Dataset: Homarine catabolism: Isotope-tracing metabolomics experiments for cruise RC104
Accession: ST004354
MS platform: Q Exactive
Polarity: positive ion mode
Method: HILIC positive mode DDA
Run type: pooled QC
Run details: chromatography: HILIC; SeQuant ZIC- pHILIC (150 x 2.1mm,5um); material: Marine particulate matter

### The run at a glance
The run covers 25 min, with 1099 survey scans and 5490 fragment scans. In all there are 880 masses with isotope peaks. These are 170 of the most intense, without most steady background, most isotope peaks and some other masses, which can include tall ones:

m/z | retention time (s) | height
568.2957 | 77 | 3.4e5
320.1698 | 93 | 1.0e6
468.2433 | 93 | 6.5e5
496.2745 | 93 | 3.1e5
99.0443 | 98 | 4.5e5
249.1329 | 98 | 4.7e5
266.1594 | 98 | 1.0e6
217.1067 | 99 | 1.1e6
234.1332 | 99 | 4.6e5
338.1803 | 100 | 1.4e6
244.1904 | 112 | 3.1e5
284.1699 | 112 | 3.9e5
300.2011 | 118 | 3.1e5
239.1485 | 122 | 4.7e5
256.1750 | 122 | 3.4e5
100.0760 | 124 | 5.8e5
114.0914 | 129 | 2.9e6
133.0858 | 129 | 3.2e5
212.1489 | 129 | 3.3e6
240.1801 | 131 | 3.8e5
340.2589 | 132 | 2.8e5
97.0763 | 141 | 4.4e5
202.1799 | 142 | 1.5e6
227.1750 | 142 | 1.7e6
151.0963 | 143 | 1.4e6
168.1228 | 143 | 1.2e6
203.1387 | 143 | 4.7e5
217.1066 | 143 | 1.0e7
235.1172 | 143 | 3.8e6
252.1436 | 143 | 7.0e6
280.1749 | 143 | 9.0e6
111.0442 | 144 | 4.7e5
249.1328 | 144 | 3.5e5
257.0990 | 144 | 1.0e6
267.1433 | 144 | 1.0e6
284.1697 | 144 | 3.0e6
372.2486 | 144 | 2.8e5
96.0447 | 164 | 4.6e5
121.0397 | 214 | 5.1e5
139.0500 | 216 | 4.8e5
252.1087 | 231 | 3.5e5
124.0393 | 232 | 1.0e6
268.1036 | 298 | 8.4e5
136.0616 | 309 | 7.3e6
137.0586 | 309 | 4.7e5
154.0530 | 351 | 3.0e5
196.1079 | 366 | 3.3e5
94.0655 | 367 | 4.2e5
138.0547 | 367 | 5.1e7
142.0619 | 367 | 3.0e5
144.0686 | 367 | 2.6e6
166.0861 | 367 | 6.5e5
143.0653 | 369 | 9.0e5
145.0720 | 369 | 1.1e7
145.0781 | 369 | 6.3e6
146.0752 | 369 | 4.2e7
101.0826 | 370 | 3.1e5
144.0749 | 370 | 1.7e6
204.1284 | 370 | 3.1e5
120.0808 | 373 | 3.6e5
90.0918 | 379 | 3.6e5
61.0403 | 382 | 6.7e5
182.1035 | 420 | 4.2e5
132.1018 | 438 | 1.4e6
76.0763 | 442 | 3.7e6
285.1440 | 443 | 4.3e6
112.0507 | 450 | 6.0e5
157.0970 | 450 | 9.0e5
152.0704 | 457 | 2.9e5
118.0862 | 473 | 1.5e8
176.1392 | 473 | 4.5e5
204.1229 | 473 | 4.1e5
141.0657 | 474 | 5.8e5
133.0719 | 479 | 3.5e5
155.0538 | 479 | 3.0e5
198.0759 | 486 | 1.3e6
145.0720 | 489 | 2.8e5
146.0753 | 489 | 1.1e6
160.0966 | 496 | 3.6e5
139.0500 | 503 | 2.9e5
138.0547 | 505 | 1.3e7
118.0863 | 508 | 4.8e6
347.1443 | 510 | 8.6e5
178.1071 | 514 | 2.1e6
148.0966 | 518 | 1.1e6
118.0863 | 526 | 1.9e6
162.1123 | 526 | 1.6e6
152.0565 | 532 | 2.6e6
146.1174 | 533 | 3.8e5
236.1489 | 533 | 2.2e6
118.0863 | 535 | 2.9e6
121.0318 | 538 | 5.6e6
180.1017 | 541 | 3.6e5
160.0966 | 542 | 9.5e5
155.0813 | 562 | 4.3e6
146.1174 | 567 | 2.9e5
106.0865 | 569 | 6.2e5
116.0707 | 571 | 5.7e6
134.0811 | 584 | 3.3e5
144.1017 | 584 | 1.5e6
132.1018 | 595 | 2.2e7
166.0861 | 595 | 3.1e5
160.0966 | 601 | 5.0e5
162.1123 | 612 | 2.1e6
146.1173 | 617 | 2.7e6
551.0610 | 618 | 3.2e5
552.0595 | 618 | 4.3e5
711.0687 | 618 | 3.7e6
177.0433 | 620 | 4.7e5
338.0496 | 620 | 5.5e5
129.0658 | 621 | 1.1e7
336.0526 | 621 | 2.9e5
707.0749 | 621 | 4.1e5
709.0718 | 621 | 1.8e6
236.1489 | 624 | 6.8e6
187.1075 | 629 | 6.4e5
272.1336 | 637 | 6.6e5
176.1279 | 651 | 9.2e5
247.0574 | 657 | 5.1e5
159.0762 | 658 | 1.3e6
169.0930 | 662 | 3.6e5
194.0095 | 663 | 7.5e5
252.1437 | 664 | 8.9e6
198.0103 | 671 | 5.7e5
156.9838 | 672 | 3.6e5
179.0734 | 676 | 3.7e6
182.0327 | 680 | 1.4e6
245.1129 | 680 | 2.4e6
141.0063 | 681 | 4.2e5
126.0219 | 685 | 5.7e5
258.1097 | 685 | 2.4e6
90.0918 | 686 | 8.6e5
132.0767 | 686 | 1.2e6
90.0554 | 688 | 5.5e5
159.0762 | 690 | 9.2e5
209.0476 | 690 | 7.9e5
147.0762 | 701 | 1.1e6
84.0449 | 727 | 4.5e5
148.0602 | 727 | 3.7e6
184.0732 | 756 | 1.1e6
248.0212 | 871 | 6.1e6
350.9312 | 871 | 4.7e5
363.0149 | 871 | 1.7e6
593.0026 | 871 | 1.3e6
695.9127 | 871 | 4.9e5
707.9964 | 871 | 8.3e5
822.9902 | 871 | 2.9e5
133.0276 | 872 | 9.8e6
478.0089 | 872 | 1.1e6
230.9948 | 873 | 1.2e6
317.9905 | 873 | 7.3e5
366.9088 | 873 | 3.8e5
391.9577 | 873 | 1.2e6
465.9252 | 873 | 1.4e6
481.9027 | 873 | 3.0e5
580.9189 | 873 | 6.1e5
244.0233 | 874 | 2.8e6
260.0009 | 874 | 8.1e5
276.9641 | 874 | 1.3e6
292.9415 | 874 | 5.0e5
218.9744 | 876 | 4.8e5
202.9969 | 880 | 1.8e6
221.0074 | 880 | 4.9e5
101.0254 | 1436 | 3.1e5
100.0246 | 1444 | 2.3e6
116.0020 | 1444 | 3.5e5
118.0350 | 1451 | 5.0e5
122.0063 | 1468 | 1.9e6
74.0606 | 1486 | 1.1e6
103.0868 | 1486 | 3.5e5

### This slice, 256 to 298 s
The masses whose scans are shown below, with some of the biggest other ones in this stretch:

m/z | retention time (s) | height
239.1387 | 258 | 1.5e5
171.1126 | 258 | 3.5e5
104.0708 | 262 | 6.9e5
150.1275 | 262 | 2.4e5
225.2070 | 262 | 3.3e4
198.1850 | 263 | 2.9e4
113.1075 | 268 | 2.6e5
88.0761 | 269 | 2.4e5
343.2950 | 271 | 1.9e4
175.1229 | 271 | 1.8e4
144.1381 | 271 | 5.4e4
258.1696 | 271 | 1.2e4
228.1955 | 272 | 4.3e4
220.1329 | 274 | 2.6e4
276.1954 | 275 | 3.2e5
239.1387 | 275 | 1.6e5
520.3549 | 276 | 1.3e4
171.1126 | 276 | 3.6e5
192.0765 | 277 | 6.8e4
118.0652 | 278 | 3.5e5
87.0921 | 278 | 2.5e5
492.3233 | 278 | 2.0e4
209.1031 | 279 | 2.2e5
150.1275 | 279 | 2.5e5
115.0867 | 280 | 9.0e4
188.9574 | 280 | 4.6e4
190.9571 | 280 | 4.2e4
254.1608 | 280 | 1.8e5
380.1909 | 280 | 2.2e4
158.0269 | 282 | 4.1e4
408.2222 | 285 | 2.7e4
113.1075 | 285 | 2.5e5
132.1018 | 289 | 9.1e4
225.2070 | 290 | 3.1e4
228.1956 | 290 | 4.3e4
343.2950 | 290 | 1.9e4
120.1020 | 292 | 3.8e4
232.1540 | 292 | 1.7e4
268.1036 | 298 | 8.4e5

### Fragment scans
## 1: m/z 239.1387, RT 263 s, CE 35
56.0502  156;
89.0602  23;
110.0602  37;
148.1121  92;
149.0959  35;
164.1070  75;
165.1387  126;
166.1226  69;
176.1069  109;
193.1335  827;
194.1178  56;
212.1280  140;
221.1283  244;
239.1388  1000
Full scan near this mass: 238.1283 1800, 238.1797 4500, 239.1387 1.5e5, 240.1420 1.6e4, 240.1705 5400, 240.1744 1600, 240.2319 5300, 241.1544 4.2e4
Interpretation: The ion is C12H19N2O3+.
Fragment ions:
239.1388: C12H19N2O3+ (precursor)
221.1283: C12H17N2O2+ loss of H2O
212.1280: C11H18NO3+ loss of HCN
194.1178: C11H16NO2+ loss of CH3NO
193.1335: C11H17N2O+ loss of CH2O2
176.1069: C11H14NO+ loss of CH5NO2
166.1226: C10H16NO+ loss of C2H3NO2
165.1387: C10H17N2+ loss of C2H2O3
164.1070: C10H14NO+ loss of C2H5NO2
149.0959: C10H13O+ loss of C2H6N2O2
148.1121: C10H14N+ loss of C2H5NO3
110.0602: C6H8NO+
56.0502: C3H6N+

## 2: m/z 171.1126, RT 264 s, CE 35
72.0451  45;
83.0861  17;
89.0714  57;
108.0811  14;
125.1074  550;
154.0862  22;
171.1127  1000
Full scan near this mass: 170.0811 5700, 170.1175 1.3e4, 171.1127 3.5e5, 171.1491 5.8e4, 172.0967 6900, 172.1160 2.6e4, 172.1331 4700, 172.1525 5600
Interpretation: The ion is C8H15N2O2+.
Fragment ions:
171.1127: C8H15N2O2+ (precursor)
154.0862: C8H12NO2+ loss of NH3
125.1074: C7H13N2+ loss of CH2O2
89.0714: C3H9N2O+ loss of C5H6O
72.0451: C3H6NO+ loss of C5H9NO

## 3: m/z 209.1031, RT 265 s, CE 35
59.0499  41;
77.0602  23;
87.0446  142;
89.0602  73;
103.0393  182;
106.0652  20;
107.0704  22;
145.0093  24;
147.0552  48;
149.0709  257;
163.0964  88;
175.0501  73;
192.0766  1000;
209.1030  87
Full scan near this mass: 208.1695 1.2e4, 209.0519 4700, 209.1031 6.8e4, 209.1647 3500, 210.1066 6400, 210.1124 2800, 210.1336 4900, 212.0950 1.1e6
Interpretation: The ion is C9H13N4O2+.
Fragment ions:
209.1030: C9H13N4O2+ (precursor)
192.0766: C9H10N3O2+ loss of NH3
149.0709: C8H9N2O+ loss of CH4N2O
147.0552: C8H7N2O+ loss of CH6N2O
87.0446: C4H7O2+
59.0499: C3H7O+

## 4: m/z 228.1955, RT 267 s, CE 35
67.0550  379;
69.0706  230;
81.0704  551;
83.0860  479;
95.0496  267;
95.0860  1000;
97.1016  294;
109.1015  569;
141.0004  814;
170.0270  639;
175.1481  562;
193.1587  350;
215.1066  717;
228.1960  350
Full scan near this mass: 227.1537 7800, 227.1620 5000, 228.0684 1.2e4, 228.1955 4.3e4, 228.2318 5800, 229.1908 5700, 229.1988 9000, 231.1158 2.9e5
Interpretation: The ion is C13H26NO2+.
Fragment ions:
228.1960: C13H26NO2+ (precursor)
193.1587: C13H21O+ loss of H2O + NH3
175.1481: C13H19+ loss of 2 H2O + NH3
109.1015: C8H13+
97.1016: C7H13+
95.0860: C7H11+
95.0496: C6H7O+
83.0860: C6H11+
81.0704: C6H9+
69.0706: C5H9+
67.0550: C5H7+

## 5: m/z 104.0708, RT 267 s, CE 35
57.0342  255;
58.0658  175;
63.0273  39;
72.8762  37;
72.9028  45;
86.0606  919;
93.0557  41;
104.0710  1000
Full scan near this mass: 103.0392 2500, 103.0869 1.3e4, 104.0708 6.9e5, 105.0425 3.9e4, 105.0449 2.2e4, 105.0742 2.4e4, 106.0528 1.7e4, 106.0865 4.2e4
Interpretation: [M+H]+ of C4H9NO2, probably 3-aminoisobutanoic acid, CC(CN)C(=O)O.
Structure candidates for C4H9NO2 [M+H]+, most likely first:
3-aminoisobutanoic acid, CC(CN)C(=O)O: 0.80
not listed: 0.20
Fragment ions:
104.0710: C4H10NO2+ (precursor)
86.0606: C4H8NO+ loss of H2O
58.0658: C3H8N+ loss of CH2O2
57.0342: C3H5O+ loss of CH5NO

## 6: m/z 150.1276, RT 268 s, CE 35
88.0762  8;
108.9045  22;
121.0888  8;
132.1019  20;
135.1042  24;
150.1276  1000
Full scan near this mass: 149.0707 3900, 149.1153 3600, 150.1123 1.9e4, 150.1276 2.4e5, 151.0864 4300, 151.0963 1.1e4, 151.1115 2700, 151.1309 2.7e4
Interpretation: Best ion formula, uncertain: C10H16N+.

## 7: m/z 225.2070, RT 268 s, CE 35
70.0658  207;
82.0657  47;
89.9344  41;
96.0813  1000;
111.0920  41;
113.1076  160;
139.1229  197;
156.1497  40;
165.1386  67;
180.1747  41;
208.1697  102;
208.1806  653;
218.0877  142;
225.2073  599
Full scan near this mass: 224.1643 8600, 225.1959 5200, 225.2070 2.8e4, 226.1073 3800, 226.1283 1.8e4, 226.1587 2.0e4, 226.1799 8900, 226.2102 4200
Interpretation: Likely formula C12H24N4 ([M+H]+, ion C12H25N4+).
Structure candidates for C12H24N4 [M+H]+, most likely first:
CC1CC2NC(C)NC3NC(C)CC(N1)C23: 0.14
5,12-dimethyl-1,4,8,11-tetrazacyclotetradeca-4,11-diene, CC1=NCCNCCC(C)=NCCNCC1: 0.10
CC1CC2NC(C)CC3NC(C)CC(N1)N32: 0.04
not listed: 0.72
Fragment ions:
225.2073: C12H25N4+ (precursor)
208.1806: C12H22N3+ loss of NH3
165.1386: C10H17N2+ loss of C2H8N2
139.1229: C8H15N2+ loss of C4H10N2
113.1076: C6H13N2+
111.0920: C6H11N2+
96.0813: C6H10N+
82.0657: C5H8N+
70.0658: C4H8N+

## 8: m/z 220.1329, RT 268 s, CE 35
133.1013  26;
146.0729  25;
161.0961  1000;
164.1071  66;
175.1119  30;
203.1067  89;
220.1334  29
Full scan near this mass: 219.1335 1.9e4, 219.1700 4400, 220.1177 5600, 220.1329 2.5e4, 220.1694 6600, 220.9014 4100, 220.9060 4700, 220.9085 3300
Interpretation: The ion is C13H18NO2+.
Fragment ions:
220.1334: C13H18NO2+ (precursor)
203.1067: C13H15O2+ loss of NH3
164.1071: C10H14NO+ loss of C3H4O
161.0961: C11H13O+ loss of C2H5NO

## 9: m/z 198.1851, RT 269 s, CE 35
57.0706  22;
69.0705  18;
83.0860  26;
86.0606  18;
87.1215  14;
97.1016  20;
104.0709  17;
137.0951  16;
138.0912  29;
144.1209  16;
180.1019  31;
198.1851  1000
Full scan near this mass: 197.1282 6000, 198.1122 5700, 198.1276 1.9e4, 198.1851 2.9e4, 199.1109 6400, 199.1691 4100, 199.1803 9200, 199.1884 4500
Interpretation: The ion is C12H24NO+. The spectrum may be mixed.

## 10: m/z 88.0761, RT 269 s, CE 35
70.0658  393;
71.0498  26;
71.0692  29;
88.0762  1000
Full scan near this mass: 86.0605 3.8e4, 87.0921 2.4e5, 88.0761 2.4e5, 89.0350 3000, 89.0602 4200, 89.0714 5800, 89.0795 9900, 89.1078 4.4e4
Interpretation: The ion is C4H10NO+.
Structure candidates for C4H9NO [M+H]+, most likely first:
3-methylazetidin-2-ol, CC1CNC1O: 0.07
3-aminobut-3-en-2-ol, C=C(N)C(C)O: 0.07
2-(1-Aziridinyl)ethanol, OCCN1CC1: 0.06
2-aminobut-3-en-2-ol, C=CC(C)(N)O: 0.04
not listed: 0.76
Fragment ions:
88.0762: C4H10NO+ (precursor)
71.0498: C4H7O+ loss of NH3
70.0658: C4H8N+ loss of H2O

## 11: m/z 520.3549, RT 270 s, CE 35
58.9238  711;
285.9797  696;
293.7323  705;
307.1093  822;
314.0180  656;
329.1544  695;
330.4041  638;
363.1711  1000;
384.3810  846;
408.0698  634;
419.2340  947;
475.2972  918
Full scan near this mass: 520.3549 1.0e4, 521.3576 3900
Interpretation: Best ion formula, uncertain: C30H51NO4P+. A better scan would help confirm this.

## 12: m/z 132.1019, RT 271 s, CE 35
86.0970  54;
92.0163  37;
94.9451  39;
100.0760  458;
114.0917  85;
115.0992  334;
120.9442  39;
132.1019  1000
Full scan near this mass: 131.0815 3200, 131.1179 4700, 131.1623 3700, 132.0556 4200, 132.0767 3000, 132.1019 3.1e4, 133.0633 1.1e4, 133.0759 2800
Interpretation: The ion is C6H14NO2+.
Fragment ions:
132.1019: C6H14NO2+ (precursor)
114.0917: C6H12NO+ loss of H2O
100.0760: C5H10NO+ loss of CH4O
86.0970: C5H12N+ loss of CH2O2

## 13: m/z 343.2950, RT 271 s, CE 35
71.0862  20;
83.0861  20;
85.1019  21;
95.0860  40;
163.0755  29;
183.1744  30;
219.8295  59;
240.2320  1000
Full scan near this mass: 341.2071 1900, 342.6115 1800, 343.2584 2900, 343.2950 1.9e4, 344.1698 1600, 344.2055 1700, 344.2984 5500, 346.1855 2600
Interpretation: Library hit: Lauramidopropyl betaine; C19H38N2O3; [M+H]+; C(CCNC(=O)CCCCCCCCCCC)[N+](C)(C)CC(=O)[O-]. Branching and double-bond position are not determined by this spectrum.
Fragment ions:
240.2320: C15H30NO+
183.1744: C12H23O+
95.0860: C7H11+
85.1019: C6H13+
83.0861: C6H11+
71.0862: C5H11+

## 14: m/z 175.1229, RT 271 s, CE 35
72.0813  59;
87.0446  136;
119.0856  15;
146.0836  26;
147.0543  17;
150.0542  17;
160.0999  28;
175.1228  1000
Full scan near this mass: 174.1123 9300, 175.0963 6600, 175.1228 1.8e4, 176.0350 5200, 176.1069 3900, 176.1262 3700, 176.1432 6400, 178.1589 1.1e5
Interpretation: Best ion formula, uncertain: C11H15N2+.

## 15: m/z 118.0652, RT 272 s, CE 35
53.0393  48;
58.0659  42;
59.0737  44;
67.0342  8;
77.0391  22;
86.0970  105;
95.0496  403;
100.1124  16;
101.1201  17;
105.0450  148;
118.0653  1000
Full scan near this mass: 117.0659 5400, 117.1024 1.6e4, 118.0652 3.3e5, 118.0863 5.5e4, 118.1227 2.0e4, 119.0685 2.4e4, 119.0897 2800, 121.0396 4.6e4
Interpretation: The ion is C8H8N+.

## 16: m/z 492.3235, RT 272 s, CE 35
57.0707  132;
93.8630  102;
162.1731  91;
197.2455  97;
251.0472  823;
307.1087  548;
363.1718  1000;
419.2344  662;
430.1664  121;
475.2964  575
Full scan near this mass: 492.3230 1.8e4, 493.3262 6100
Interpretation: Tentatively bis(2,4-ditert-butylphenyl) hydrogen phosphate, CC(C)(C)c1ccc(OP(=O)(O)Oc2ccc(C(C)(C)C)cc2C(C)(C)C)c(C(C)(C)C)c1 (C28H43O4P, [M+NH4]+).
Structure candidates for C28H43O4P [M+NH4]+, most likely first:
bis(2,4-ditert-butylphenyl) hydrogen phosphate, CC(C)(C)c1ccc(OP(=O)(O)Oc2ccc(C(C)(C)C)cc2C(C)(C)C)c(C(C)(C)C)c1: 0.52
not listed: 0.48
Fragment ions:
419.2344: C24H36O4P+ loss of C4H11N
363.1718: C20H28O4P+
251.0472: C12H12O4P+
57.0707: C4H9+

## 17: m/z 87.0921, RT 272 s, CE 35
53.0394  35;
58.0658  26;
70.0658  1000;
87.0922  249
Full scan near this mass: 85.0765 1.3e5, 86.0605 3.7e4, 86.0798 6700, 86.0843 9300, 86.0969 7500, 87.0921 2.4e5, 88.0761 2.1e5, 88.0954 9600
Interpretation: Likely formula C4H10N2 ([M+H]+, ion C4H11N2+).
Structure candidates for C4H10N2 [M+H]+, most likely first:
2-methylprop-1-ene-1,1-diamine, CC(C)=C(N)N: 0.11
1-imino-2-methylpropan-2-amine, CC(C)(N)C=N: 0.04
but-3-ene-1,1-diamine, C=CCC(N)N: 0.04
2-(methylideneamino)propan-2-amine, C=NC(C)(C)N: 0.04
pyrrolidin-3-amine, NC1CCNC1: 0.03
not listed: 0.74
Fragment ions:
87.0922: C4H11N2+ (precursor)
70.0658: C4H8N+ loss of NH3

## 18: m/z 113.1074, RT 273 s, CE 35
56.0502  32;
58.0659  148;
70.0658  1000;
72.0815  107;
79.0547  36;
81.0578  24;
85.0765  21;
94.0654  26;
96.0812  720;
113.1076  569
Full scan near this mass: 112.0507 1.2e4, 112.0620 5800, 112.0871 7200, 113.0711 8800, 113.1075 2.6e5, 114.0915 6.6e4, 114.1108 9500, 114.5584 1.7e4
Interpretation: Likely formula C6H12N2 ([M+H]+, ion C6H13N2+).
Fragment ions:
113.1076: C6H13N2+ (precursor)
96.0812: C6H10N+ loss of NH3
72.0815: C4H10N+ loss of C2H3N
70.0658: C4H8N+ loss of C2H5N
58.0659: C3H8N+ loss of C3H5N

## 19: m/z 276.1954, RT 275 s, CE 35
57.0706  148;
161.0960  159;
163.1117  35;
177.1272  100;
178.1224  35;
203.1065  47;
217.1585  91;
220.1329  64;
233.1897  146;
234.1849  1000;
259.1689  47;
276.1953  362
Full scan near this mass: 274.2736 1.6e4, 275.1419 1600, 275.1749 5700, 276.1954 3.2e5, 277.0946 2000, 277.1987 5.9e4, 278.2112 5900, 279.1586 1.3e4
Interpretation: The ion is C17H26NO2+.
Structure candidates for C17H25NO2 [M+H]+, most likely first:
CC(C)(C)c1cc(C2CC(=O)N2)cc(C(C)(C)C)c1O (in silico): 0.10
3-(3,5-ditert-butyl-2-hydroxyphenyl)prop-2-enamide, CC(C)(C)c1cc(C=CC(N)=O)c(O)c(C(C)(C)C)c1: 0.03
not listed: 0.87
Fragment ions:
276.1953: C17H26NO2+ (precursor)
259.1689: C17H23O2+ loss of NH3
234.1849: C15H24NO+ loss of C2H2O
233.1897: C16H25O+ loss of HNCO
220.1329: C13H18NO2+ loss of C4H8
217.1585: C15H21O+ loss of C2H5NO
203.1065: C13H15O2+ loss of C4H11N
177.1272: C12H17O+ loss of C5H9NO
161.0960: C11H13O+
57.0706: C4H9+

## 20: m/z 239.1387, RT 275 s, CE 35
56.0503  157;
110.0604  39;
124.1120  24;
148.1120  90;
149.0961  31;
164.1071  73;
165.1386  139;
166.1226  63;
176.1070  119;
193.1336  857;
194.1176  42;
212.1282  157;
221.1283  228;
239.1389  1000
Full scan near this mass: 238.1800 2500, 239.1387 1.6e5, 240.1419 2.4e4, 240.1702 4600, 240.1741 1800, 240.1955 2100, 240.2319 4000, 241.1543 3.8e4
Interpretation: The ion is C12H19N2O3+.
Fragment ions:
239.1389: C12H19N2O3+ (precursor)
221.1283: C12H17N2O2+ loss of H2O
212.1282: C11H18NO3+ loss of HCN
194.1176: C11H16NO2+ loss of CH3NO
193.1336: C11H17N2O+ loss of CH2O2
176.1070: C11H14NO+ loss of CH5NO2
166.1226: C10H16NO+ loss of C2H3NO2
165.1386: C10H17N2+ loss of C2H2O3
164.1071: C10H14NO+ loss of C2H5NO2
148.1120: C10H14N+ loss of C2H5NO3
110.0604: C6H8NO+
56.0503: C3H6N+

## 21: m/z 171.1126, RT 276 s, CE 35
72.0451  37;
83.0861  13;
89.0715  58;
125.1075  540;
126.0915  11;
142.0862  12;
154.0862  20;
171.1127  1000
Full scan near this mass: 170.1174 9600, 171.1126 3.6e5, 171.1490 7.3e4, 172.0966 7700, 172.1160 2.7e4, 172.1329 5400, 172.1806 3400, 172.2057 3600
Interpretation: The ion is C8H15N2O2+.
Fragment ions:
171.1127: C8H15N2O2+ (precursor)
125.1075: C7H13N2+ loss of CH2O2
89.0715: C3H9N2O+ loss of C5H6O
72.0451: C3H6NO+ loss of C5H9NO

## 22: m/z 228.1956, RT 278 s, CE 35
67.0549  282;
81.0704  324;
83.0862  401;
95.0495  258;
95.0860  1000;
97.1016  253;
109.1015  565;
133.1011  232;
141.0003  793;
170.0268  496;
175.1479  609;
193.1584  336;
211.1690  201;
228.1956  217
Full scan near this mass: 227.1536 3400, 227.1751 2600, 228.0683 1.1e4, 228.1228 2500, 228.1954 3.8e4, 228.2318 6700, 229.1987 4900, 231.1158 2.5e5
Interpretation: The ion is C13H26NO2+.
Fragment ions:
228.1956: C13H26NO2+ (precursor)
211.1690: C13H23O2+ loss of NH3
193.1584: C13H21O+ loss of H2O + NH3
175.1479: C13H19+ loss of 2 H2O + NH3
133.1011: C10H13+
109.1015: C8H13+
97.1016: C7H13+
95.0860: C7H11+
95.0495: C6H7O+
83.0862: C6H11+
81.0704: C6H9+
67.0549: C5H7+

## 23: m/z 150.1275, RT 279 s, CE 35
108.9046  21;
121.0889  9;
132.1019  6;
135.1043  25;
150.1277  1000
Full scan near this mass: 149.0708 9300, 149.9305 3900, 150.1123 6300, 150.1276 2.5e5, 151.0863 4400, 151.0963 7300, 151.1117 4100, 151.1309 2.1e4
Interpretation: The ion is C10H16N+.
Fragment ions:
150.1277: C10H16N+ (precursor)
135.1043: C9H13N+•
121.0889: C8H11N+•

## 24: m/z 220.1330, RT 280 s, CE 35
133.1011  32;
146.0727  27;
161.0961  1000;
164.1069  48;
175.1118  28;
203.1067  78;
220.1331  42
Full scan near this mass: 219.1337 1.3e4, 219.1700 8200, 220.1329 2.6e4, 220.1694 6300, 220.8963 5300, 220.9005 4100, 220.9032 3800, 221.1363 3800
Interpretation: The ion is C13H18NO2+.
Fragment ions:
220.1331: C13H18NO2+ (precursor)
203.1067: C13H15O2+ loss of NH3
164.1069: C10H14NO+ loss of C3H4O
161.0961: C11H13O+ loss of C2H5NO

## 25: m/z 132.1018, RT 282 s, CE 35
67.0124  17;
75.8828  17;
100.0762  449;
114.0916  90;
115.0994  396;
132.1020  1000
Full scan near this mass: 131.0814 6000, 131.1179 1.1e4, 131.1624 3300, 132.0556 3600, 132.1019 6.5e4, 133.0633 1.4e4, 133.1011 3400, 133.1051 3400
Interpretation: The ion is C6H14NO2+.
Fragment ions:
132.1020: C6H14NO2+ (precursor)
114.0916: C6H12NO+ loss of H2O
100.0762: C5H10NO+ loss of CH4O

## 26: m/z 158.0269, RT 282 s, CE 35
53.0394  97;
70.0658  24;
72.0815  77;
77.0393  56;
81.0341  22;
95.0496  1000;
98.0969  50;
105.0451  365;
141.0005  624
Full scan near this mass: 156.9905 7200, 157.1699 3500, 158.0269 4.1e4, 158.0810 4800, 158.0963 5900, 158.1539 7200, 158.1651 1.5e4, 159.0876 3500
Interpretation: The ion is C6H8NO2S+.
Fragment ions:
141.0005: C6H5O2S+ loss of NH3
95.0496: C6H7O+ loss of HNOS
77.0393: C6H5+ loss of H3NO2S
53.0394: C4H5+

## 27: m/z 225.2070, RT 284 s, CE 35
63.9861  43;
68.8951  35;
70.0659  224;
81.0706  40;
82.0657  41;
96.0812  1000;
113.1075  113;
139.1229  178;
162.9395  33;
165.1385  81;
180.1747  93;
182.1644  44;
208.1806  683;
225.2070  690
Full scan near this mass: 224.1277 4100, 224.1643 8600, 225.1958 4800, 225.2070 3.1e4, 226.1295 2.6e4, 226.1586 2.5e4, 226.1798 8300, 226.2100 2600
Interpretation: Likely formula C12H24N4 ([M+H]+, ion C12H25N4+).
Structure candidates for C12H24N4 [M+H]+, most likely first:
CC1CC2NC(C)NC3NC(C)CC(N1)C23: 0.14
5,12-dimethyl-1,4,8,11-tetrazacyclotetradeca-4,11-diene, CC1=NCCNCCC(C)=NCCNCC1: 0.10
CC1CC2NC(C)CC3NC(C)CC(N1)N32: 0.04
not listed: 0.72
Fragment ions:
225.2070: C12H25N4+ (precursor)
208.1806: C12H22N3+ loss of NH3
165.1385: C10H17N2+ loss of C2H8N2
139.1229: C8H15N2+ loss of C4H10N2
113.1075: C6H13N2+
96.0812: C6H10N+
82.0657: C5H8N+
70.0659: C4H8N+

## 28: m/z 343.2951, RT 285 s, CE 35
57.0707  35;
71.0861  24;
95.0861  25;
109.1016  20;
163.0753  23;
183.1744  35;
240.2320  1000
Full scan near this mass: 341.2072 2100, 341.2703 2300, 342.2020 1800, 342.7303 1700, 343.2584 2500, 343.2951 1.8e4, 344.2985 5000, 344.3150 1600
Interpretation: [M]+ of Lauramidopropyl betaine (C19H39N2O3); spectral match. [N+](C)(C)(CCCNC(=O)CCCCCCCCCCC)CC(=O)O Chain, branch and double-bond positions are not determined.
Fragment ions:
240.2320: C15H30NO+
109.1016: C8H13+
95.0861: C7H11+
71.0861: C5H11+
57.0707: C4H9+

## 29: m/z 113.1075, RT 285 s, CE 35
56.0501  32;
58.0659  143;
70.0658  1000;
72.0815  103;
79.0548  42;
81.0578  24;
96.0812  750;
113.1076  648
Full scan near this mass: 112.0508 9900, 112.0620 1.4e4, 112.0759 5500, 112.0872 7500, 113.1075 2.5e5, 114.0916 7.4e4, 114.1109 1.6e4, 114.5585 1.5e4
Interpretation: Likely formula C6H12N2 ([M+H]+, ion C6H13N2+).
Fragment ions:
113.1076: C6H13N2+ (precursor)
96.0812: C6H10N+ loss of NH3
72.0815: C4H10N+ loss of C2H3N
70.0658: C4H8N+ loss of C2H5N
58.0659: C3H8N+ loss of C3H5N

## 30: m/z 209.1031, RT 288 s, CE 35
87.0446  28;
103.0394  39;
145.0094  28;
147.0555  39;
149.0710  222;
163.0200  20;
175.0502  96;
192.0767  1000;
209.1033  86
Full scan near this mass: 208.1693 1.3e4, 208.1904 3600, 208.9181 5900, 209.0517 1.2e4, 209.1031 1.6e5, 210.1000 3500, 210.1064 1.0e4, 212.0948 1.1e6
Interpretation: The ion is C9H13N4O2+.
Fragment ions:
209.1033: C9H13N4O2+ (precursor)
192.0767: C9H10N3O2+ loss of NH3
149.0710: C8H9N2O+ loss of CH4N2O

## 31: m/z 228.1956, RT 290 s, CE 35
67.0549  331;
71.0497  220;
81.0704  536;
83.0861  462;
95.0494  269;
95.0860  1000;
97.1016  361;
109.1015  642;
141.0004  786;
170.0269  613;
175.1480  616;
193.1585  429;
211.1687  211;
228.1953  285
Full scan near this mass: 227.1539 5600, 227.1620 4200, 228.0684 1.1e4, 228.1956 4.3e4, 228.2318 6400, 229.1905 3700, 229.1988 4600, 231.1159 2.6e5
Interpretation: The ion is C13H26NO2+.
Fragment ions:
228.1953: C13H26NO2+ (precursor)
211.1687: C13H23O2+ loss of NH3
193.1585: C13H21O+ loss of H2O + NH3
175.1480: C13H19+ loss of 2 H2O + NH3
109.1015: C8H13+
97.1016: C7H13+
95.0860: C7H11+
95.0494: C6H7O+
83.0861: C6H11+
81.0704: C6H9+
71.0497: C4H7O+
67.0549: C5H7+

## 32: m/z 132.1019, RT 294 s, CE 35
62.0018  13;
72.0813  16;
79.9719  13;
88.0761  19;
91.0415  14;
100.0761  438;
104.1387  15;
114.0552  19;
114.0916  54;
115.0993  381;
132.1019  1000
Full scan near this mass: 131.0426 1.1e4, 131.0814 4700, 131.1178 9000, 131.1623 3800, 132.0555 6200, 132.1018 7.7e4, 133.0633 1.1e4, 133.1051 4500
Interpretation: Likely formula C6H13NO2 ([M+H]+, ion C6H14NO2+).
Fragment ions:
132.1019: C6H14NO2+ (precursor)
114.0916: C6H12NO+ loss of H2O
100.0761: C5H10NO+ loss of CH4O
88.0761: C4H10NO+ loss of C2H4O

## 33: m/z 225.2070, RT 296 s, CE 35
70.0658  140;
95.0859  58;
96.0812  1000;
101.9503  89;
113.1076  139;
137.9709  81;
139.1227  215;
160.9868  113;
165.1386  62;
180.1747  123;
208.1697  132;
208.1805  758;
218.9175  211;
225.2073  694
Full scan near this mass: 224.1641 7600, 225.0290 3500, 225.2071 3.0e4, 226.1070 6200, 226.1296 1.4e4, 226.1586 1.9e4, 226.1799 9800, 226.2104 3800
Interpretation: Likely formula C12H24N4 ([M+H]+, ion C12H25N4+).
Structure candidates for C12H24N4 [M+H]+, most likely first:
CC1CC2NC(C)NC3NC(C)CC(N1)C23: 0.14
5,12-dimethyl-1,4,8,11-tetrazacyclotetradeca-4,11-diene, CC1=NCCNCCC(C)=NCCNCC1: 0.10
CC1CC2NC(C)CC3NC(C)CC(N1)N32: 0.04
not listed: 0.72
Fragment ions:
225.2073: C12H25N4+ (precursor)
208.1805: C12H22N3+ loss of NH3
165.1386: C10H17N2+ loss of C2H8N2
139.1227: C8H15N2+ loss of C4H10N2
113.1076: C6H13N2+
96.0812: C6H10N+
95.0859: C7H11+
70.0658: C4H8N+

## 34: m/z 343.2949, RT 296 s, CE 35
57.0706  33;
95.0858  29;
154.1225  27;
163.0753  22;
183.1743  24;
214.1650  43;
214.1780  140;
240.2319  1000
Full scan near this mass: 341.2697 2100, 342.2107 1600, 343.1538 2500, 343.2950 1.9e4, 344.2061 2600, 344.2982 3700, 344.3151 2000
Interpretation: Putatively Lauramidopropyl betaine (C19H39N2O3, [M]+): CCCCCCCCCCCC(=O)NCCC[N+](C)(C)CC(=O)O Chain isomers are possible.
Fragment ions:
240.2319: C15H30NO+
95.0858: C7H11+
57.0706: C4H9+

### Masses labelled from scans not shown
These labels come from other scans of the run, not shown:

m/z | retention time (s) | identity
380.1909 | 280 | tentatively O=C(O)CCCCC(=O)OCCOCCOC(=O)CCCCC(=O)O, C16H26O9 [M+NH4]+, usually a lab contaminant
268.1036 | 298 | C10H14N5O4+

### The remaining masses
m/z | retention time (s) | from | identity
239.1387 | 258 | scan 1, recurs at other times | C12H19N2O3+ (perhaps background, or a peak's tail)
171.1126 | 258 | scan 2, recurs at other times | C8H15N2O2+ (perhaps background, or a peak's tail)
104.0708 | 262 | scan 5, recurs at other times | likely 3-aminoisobutanoic acid, C4H9NO2 [M+H]+ (perhaps background, or a peak's tail)
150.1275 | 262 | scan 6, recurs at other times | tentatively C10H16N+ (perhaps background, or a peak's tail)
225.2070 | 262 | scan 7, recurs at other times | probably C12H24N4 [M+H]+ (perhaps background, or a peak's tail)
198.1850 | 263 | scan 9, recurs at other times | probably C12H24NO+ (the spectrum may be mixed) (perhaps background, or a peak's tail)
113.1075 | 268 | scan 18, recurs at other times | probably C6H12N2 [M+H]+ (perhaps background, or a peak's tail)
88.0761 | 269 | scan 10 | C4H10NO+
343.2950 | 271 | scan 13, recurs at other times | putatively Lauramidopropyl betaine or an isomer, C19H38N2O3 [M+H]+, usually a lab contaminant (perhaps background, or a peak's tail)
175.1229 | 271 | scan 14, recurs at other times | tentatively C11H15N2+ (perhaps background, or a peak's tail)
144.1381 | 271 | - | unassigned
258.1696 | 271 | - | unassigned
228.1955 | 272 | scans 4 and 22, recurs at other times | C13H26NO2+ (perhaps background, or a peak's tail)
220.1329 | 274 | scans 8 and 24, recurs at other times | C13H18NO2+ (perhaps background, or a peak's tail)
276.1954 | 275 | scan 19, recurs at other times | C17H26NO2+ (perhaps background, or a peak's tail)
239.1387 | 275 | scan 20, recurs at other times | C12H19N2O3+ (perhaps background, or a peak's tail)
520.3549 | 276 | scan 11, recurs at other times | tentatively C30H51NO4P+ (perhaps background, or a peak's tail)
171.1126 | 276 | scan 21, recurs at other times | C8H15N2O2+ (perhaps background, or a peak's tail)
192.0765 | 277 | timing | probably an in-source fragment of the molecule that gives 209.1031 (C9H13N4O2+)
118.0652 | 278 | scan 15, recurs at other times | probably C8H8N+ (perhaps background, or a peak's tail)
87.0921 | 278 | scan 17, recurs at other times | probably C4H10N2 [M+H]+ (perhaps background, or a peak's tail)
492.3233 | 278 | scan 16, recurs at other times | tentatively bis(2,4-ditert-butylphenyl) hydrogen phosphate, C28H43O4P [M+NH4]+, usually a lab contaminant (perhaps background, or a peak's tail)
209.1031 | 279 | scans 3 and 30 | C9H13N4O2+
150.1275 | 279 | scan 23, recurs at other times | C10H16N+ (perhaps background, or a peak's tail)
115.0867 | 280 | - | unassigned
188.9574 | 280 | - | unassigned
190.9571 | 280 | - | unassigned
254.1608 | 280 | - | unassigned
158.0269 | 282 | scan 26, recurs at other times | C6H8NO2S+ (perhaps background, or a peak's tail)
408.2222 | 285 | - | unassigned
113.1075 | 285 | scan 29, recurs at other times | probably C6H12N2 [M+H]+ (perhaps background, or a peak's tail)
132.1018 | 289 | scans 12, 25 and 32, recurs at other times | probably C6H13NO2 [M+H]+ (perhaps background, or a peak's tail)
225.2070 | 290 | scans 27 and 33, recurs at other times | probably C12H24N4 [M+H]+ (perhaps background, or a peak's tail)
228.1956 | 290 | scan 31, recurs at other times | C13H26NO2+ (perhaps background, or a peak's tail)
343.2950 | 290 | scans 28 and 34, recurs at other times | putatively Lauramidopropyl betaine or an isomer, C19H39N2O3 [M]+, usually a lab contaminant (perhaps background, or a peak's tail)
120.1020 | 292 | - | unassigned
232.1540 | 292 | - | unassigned